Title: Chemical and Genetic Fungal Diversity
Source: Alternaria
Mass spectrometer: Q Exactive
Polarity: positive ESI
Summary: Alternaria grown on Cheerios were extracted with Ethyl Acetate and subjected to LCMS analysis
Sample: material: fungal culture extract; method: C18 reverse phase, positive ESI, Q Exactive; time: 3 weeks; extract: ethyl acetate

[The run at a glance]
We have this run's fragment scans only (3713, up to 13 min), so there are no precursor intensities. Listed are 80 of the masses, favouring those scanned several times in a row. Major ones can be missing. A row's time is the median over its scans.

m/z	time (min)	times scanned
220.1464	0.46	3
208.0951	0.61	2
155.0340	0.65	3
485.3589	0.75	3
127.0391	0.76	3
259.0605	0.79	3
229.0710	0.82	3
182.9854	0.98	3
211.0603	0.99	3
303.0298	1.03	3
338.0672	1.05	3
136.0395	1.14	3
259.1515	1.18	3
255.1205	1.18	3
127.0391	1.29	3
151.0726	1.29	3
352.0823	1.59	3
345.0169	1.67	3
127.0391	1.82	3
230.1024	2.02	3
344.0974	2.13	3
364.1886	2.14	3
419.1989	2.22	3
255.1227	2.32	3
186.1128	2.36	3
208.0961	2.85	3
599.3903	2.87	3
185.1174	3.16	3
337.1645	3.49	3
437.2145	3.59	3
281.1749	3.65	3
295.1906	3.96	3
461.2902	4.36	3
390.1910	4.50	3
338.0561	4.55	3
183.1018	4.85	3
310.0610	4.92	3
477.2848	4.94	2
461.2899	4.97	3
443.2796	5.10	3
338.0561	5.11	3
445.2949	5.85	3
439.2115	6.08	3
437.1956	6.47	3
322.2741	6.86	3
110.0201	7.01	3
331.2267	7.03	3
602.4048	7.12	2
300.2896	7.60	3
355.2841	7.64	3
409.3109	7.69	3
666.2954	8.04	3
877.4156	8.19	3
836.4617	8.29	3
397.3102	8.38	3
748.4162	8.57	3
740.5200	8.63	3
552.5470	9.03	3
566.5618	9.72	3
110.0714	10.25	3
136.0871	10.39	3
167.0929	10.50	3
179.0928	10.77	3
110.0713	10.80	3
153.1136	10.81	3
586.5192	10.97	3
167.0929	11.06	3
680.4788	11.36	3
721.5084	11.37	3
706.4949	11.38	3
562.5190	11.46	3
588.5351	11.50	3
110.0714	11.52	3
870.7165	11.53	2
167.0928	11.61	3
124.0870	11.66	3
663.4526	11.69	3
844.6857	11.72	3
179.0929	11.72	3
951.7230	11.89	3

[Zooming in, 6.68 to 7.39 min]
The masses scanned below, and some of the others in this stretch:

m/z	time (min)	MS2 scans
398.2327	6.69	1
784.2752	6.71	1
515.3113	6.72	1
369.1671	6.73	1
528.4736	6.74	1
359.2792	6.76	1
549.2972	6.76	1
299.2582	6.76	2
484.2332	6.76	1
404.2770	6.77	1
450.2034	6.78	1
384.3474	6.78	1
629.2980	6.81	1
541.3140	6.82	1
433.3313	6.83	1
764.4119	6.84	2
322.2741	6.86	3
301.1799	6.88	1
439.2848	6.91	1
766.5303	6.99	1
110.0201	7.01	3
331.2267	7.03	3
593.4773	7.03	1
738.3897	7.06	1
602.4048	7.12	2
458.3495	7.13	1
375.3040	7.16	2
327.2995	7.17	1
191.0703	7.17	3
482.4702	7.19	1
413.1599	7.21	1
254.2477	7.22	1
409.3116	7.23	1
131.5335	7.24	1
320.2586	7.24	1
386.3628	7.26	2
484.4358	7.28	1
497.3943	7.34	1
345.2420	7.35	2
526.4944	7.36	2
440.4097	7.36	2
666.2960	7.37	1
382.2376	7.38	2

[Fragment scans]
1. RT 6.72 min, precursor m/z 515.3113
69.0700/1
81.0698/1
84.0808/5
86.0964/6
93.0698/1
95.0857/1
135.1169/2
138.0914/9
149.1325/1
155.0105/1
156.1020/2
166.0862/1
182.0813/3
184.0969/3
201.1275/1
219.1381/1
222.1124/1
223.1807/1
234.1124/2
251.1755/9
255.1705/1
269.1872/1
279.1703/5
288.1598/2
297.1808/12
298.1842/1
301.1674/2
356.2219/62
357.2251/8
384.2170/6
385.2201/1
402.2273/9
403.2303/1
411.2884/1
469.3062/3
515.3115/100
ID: Best ion formula, uncertain: C29H43N2O6+. Confidence 0.82. Likely class: Carboxylic acids and derivatives.
Assigned peaks: m/z 515.3115 precursor; m/z 469.3062 C28H41N2O4+ (loss of CH2O2); m/z 402.2273 C23H32NO5+; m/z 384.2170 C23H30NO4+; m/z 356.2219 C22H30NO3+; m/z 297.1808 C15H25N2O4+; m/z 279.1703 C15H23N2O3+; m/z 251.1755 C14H23N2O2+; m/z 184.0969 C9H14NO3+; m/z 182.0813 C9H12NO3+; m/z 138.0914 C8H12NO+; m/z 86.0964 C5H12N+; m/z 84.0808 C5H10N+

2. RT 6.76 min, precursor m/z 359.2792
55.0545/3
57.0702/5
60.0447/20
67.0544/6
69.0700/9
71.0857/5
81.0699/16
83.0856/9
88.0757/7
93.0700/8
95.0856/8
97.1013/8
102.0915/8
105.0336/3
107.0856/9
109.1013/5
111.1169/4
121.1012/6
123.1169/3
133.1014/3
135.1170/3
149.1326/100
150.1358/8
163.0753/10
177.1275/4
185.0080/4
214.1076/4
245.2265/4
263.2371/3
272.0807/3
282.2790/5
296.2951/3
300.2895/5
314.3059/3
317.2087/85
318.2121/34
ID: Best ion formula, uncertain: C20H39O5+. Some main peaks are unassigned, so the spectrum may be mixed.

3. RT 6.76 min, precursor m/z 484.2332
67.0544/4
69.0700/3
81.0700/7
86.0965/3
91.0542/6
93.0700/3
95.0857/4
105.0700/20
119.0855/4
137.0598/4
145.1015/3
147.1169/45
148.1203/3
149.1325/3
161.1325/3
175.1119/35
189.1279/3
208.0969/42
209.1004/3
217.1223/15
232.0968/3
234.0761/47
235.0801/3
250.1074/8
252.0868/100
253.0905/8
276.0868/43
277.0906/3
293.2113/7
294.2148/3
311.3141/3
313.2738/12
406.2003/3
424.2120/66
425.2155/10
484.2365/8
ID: Composition C27H34NO7+; not identified further. Confidence 0.94.
Assigned peaks: m/z 484.2365 precursor; m/z 424.2120 C25H30NO5+ (loss of C2H4O2); m/z 293.2113 C18H29O3+; m/z 276.0868 C14H14NO5+; m/z 252.0868 C12H14NO5+; m/z 250.1074 C13H16NO4+; m/z 234.0761 C12H12NO4+; m/z 217.1223 C14H17O2+; m/z 208.0969 C11H14NO3+; m/z 175.1119 C12H15O+; m/z 147.1169 C11H15+; m/z 137.0598 C8H9O2+; m/z 105.0700 C8H9+; m/z 91.0542 C7H7+; m/z 81.0700 C6H9+

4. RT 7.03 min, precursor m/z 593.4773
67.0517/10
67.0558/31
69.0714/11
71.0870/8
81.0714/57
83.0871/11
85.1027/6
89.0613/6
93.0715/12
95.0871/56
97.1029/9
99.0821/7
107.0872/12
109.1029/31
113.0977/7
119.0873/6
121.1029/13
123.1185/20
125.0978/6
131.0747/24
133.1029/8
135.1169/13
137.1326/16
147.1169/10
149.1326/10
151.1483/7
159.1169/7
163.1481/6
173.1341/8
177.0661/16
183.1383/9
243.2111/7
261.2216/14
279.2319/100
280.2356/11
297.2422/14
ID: Best ion formula, uncertain: C36H65O6+. This ion alone may not settle the call. Some main peaks are unassigned, so the spectrum may be mixed.

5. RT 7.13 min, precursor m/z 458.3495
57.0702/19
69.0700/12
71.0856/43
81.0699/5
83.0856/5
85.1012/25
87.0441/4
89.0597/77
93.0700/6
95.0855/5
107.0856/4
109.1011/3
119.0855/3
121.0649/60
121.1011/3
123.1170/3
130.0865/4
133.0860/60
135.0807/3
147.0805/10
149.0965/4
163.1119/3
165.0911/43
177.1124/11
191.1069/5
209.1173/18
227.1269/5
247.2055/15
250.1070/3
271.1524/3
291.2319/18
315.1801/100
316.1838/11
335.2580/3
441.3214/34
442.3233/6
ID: Likely formula C25H44O6 ([M+NH4]+, ion C25H48NO6+). Confidence 0.97. Likely class: Benzene and substituted derivatives.
Assigned peaks: m/z 441.3214 C25H45O6+ (loss of NH3); m/z 315.1801 C16H27O6+; m/z 247.2055 C17H27O+; m/z 209.1173 C12H17O3+; m/z 191.1069 C12H15O2+; m/z 165.0911 C10H13O2+; m/z 149.0965 C10H13O+; m/z 147.0805 C10H11O+; m/z 121.0649 C8H9O+; m/z 107.0856 C8H11+; m/z 95.0855 C7H11+; m/z 93.0700 C7H9+; m/z 87.0441 C4H7O2+; m/z 85.1012 C6H13+; m/z 83.0856 C6H11+; m/z 81.0699 C6H9+; m/z 71.0856 C5H11+; m/z 69.0700 C5H9+; m/z 57.0702 C4H9+
Chance of each structure for C25H44O6 [M+NH4]+: CCCCCCC(C)(C)c1ccc(OCCOCCOCCOCCOCCO)cc1 28%; CCCCCCCCCc1ccc(OCCOCCOCCOCCOCCO)cc1 14%; none of these 58%

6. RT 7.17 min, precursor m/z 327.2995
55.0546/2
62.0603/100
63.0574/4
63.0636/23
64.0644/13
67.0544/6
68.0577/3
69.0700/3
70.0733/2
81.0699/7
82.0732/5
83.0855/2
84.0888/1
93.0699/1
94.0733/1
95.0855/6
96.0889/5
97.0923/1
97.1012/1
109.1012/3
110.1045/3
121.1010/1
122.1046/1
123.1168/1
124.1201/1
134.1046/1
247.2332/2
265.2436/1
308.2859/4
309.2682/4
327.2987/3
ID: Small ions: 95.0855 C7H11+, 81.0699 C6H9+, 67.0544 C5H7+, 62.0603 C2H8NO+. No formula scored well. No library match.

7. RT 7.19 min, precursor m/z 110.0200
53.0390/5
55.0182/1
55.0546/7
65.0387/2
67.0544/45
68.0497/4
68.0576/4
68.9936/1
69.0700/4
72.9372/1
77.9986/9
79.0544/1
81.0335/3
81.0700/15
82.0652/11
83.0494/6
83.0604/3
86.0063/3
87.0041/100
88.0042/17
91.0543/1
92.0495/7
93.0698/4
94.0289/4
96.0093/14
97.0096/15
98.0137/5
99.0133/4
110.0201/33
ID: Reads as inorganic or metal-containing ion. This scan alone may not settle the call. Confidence 0.89.

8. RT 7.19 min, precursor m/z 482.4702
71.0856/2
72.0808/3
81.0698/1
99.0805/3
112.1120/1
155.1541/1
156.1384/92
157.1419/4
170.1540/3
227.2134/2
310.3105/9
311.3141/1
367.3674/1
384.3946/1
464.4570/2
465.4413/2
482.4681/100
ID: Best ion formula, uncertain: C29H60N3O2+. Confidence 0.52.
Assigned peaks: m/z 482.4681 precursor; m/z 310.3105 C20H40NO+; m/z 156.1384 C9H18NO+

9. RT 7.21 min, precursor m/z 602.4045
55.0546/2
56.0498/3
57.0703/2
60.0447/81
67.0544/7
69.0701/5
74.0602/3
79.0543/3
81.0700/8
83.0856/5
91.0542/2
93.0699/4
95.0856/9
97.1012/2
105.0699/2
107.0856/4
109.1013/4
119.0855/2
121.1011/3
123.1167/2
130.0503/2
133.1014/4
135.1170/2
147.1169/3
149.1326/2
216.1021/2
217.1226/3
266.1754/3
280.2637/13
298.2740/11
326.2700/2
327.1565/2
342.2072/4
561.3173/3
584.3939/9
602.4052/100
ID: Best ion formula, uncertain: C35H56NO7+. Confidence 0.81.
Assigned peaks: m/z 602.4052 precursor; m/z 584.3939 C35H54NO6+ (loss of H2O); m/z 342.2072 C21H28NO3+; m/z 298.2740 C18H36NO2+; m/z 280.2637 C18H34NO+; m/z 147.1169 C11H15+; m/z 133.1014 C10H13+; m/z 109.1013 C8H13+; m/z 107.0856 C8H11+; m/z 95.0856 C7H11+; m/z 93.0699 C7H9+; m/z 83.0856 C6H11+; m/z 81.0700 C6H9+; m/z 69.0701 C5H9+; m/z 67.0544 C5H7+; m/z 60.0447 C2H6NO+

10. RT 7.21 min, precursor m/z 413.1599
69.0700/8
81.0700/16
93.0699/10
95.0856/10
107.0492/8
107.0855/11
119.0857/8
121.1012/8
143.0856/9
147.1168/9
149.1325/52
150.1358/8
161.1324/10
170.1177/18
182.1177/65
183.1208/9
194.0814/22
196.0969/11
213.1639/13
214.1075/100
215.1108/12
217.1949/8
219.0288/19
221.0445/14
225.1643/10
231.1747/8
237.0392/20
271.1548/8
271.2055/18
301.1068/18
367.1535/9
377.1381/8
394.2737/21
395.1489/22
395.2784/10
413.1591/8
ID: Composition C23H25O7+; not identified further. This scan alone may not settle the call.

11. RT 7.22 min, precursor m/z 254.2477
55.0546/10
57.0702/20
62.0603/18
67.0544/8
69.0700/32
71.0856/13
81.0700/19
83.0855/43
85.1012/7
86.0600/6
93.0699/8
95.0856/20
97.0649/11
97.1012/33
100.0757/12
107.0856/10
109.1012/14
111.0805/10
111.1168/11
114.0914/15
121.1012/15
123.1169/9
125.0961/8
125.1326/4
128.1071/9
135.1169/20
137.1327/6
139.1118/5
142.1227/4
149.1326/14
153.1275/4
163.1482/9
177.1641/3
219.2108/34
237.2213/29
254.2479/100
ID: Likely formula C16H31NO ([M+H]+, ion C16H32NO+). Confidence 0.75. Likely class: Fatty Acyls.
Assigned peaks: m/z 254.2479 precursor; m/z 237.2213 C16H29O+ (loss of NH3); m/z 219.2108 C16H27+ (loss of H2O + NH3); m/z 177.1641 C13H21+; m/z 153.1275 C10H17O+; m/z 142.1227 C8H16NO+; m/z 139.1118 C9H15O+; m/z 137.1327 C10H17+; m/z 135.1169 C10H15+; m/z 128.1071 C7H14NO+; m/z 125.1326 C9H17+; m/z 125.0961 C8H13O+; m/z 123.1169 C9H15+; m/z 114.0914 C6H12NO+; m/z 111.1168 C8H15+; m/z 111.0805 C7H11O+; m/z 109.1012 C8H13+; m/z 107.0856 C8H11+; m/z 100.0757 C5H10NO+; m/z 97.1012 C7H13+; m/z 97.0649 C6H9O+; m/z 95.0856 C7H11+; m/z 93.0699 C7H9+; m/z 86.0600 C4H8NO+; m/z 85.1012 C6H13+; m/z 83.0855 C6H11+; m/z 81.0700 C6H9+; m/z 71.0856 C5H11+; m/z 69.0700 C5H9+; m/z 67.0544 C5H7+; m/z 62.0603 C2H8NO+; m/z 57.0702 C4H9+; m/z 55.0546 C4H7+

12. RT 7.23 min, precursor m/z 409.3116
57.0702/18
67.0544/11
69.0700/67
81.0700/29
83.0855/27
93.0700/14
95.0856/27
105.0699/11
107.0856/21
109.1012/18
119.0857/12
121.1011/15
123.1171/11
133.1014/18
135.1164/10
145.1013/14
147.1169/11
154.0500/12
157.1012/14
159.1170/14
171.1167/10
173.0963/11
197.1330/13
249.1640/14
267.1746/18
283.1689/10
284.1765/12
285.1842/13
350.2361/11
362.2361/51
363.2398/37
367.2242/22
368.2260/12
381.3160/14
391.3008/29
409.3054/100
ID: Neutral losses: H2O to 391.3008, CO to 381.3160. Small ions: 171.1167 C13H15+, 159.1170 C12H15+, 157.1012 C12H13+, 154.0500 C7H8NO3+, 147.1169 C11H15+, 145.1013 C11H13+, 135.1164 C10H15+, 133.1014 C10H13+, 123.1171 C9H15+, 119.0857 C9H11+, 109.1012 C8H13+, 107.0856 C8H11+, 105.0699 C8H9+, 95.0856 C7H11+, 93.0700 C7H9+, 83.0855 C6H11+, 81.0700 C6H9+, 69.0700 C5H9+, 67.0544 C5H7+, 57.0702 C4H9+. No formula scored well. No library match.

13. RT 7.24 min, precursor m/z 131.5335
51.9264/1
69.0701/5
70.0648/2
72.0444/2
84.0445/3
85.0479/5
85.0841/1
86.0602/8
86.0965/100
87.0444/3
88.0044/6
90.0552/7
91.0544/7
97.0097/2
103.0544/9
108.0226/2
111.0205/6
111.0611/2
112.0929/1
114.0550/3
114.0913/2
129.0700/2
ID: No formula scored well. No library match.

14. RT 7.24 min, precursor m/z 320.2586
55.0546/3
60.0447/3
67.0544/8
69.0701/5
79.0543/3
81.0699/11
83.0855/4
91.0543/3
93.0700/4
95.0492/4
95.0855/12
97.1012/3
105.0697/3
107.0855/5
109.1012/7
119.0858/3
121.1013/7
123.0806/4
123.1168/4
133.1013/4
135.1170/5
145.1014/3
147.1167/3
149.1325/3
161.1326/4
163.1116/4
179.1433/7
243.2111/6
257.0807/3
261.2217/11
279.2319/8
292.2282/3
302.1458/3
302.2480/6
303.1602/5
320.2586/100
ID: Composition C20H34NO2+; not identified further. Confidence 0.98.
Assigned peaks: m/z 320.2586 precursor; m/z 302.2480 C20H32NO+ (loss of H2O); m/z 292.2282 C18H30NO2+ (loss of C2H4); m/z 279.2319 C18H31O2+ (loss of C2H3N); m/z 261.2217 C18H29O+ (loss of C2H5NO); m/z 243.2111 C18H27+ (loss of C2H7NO2); m/z 179.1433 C12H19O+; m/z 163.1116 C11H15O+; m/z 161.1326 C12H17+; m/z 149.1325 C11H17+; m/z 147.1167 C11H15+; m/z 145.1014 C11H13+; m/z 135.1170 C10H15+; m/z 133.1013 C10H13+; m/z 123.1168 C9H15+; m/z 123.0806 C8H11O+; m/z 119.0858 C9H11+; m/z 109.1012 C8H13+; m/z 107.0855 C8H11+; m/z 105.0697 C8H9+; m/z 97.1012 C7H13+; m/z 95.0855 C7H11+; m/z 95.0492 C6H7O+; m/z 93.0700 C7H9+; m/z 91.0543 C7H7+; m/z 83.0855 C6H11+; m/z 81.0699 C6H9+; m/z 79.0543 C6H7+; m/z 69.0701 C5H9+; m/z 67.0544 C5H7+; m/z 60.0447 C2H6NO+; m/z 55.0546 C4H7+

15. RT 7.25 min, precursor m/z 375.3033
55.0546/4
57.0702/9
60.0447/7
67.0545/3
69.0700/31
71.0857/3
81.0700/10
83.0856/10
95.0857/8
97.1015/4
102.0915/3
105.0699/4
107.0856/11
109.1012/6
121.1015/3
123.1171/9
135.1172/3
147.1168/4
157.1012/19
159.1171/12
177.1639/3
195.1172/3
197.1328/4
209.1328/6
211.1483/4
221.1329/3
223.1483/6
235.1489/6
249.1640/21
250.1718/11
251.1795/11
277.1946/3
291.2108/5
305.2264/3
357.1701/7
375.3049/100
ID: Best ion formula, uncertain: C28H39+. Confidence 0.74.
Assigned peaks: m/z 375.3049 precursor; m/z 305.2264 C23H29+ (loss of C5H10); m/z 291.2108 C22H27+ (loss of C6H12); m/z 277.1946 C21H25+ (loss of C7H14); m/z 251.1795 C19H23+; m/z 250.1718 C19H22+•; m/z 249.1640 C19H21+; m/z 235.1489 C18H19+; m/z 223.1483 C17H19+; m/z 221.1329 C17H17+; m/z 211.1483 C16H19+; m/z 209.1328 C16H17+; m/z 197.1328 C15H17+; m/z 195.1172 C15H15+; m/z 177.1639 C13H21+; m/z 159.1171 C12H15+; m/z 157.1012 C12H13+; m/z 147.1168 C11H15+; m/z 135.1172 C10H15+; m/z 123.1171 C9H15+; m/z 109.1012 C8H13+; m/z 107.0856 C8H11+; m/z 105.0699 C8H9+; m/z 97.1015 C7H13+; m/z 95.0857 C7H11+; m/z 83.0856 C6H11+; m/z 81.0700 C6H9+; m/z 71.0857 C5H11+; m/z 69.0700 C5H9+; m/z 67.0545 C5H7+; m/z 57.0702 C4H9+; m/z 55.0546 C4H7+

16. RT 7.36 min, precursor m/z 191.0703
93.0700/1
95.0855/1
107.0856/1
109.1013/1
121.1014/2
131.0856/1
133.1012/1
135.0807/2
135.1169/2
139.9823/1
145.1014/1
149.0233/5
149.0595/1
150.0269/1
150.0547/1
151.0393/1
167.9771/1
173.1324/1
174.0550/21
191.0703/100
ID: Likely calcium adduct ion: CaC5H15N2O3+. Confidence 0.57.

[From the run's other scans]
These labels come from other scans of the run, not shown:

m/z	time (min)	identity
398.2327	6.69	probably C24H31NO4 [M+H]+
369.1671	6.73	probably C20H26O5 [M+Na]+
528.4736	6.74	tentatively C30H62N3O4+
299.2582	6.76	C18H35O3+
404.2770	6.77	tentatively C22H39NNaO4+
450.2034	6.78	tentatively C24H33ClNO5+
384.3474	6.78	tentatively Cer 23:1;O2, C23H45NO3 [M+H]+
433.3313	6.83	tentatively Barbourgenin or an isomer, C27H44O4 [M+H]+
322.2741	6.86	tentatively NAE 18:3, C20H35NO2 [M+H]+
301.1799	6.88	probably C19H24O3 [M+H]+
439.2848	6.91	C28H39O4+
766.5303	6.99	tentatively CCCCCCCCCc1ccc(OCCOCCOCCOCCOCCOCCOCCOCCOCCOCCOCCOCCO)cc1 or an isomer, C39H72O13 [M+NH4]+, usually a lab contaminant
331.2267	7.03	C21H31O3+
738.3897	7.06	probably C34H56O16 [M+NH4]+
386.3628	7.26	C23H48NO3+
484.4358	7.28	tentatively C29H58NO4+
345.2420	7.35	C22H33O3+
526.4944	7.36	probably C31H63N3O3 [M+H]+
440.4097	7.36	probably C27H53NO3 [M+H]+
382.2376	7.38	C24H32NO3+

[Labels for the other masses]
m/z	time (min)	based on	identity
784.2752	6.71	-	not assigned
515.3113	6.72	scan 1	tentatively C29H43N2O6+
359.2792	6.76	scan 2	tentatively C20H39O5+ (the spectrum may be mixed)
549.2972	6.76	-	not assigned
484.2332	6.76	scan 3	C27H34NO7+
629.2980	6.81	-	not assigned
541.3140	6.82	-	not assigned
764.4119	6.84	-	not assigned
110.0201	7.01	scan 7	probably an inorganic or metal-containing ion
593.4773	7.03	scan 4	tentatively C36H65O6+ (the spectrum may be mixed)
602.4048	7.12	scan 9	tentatively C35H56NO7+
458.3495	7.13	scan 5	probably C25H44O6 [M+NH4]+, in a PEG-type series, so probably a contaminant
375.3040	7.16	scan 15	tentatively C28H39+
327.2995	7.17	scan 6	not assigned
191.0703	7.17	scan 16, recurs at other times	probably a calcium adduct ion (perhaps background, or a peak's tail)
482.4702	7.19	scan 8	tentatively C29H60N3O2+
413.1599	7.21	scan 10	probably C23H25O7+
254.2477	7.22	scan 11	probably C16H31NO [M+H]+
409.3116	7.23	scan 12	not assigned
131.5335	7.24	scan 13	not assigned
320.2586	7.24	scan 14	C20H34NO2+
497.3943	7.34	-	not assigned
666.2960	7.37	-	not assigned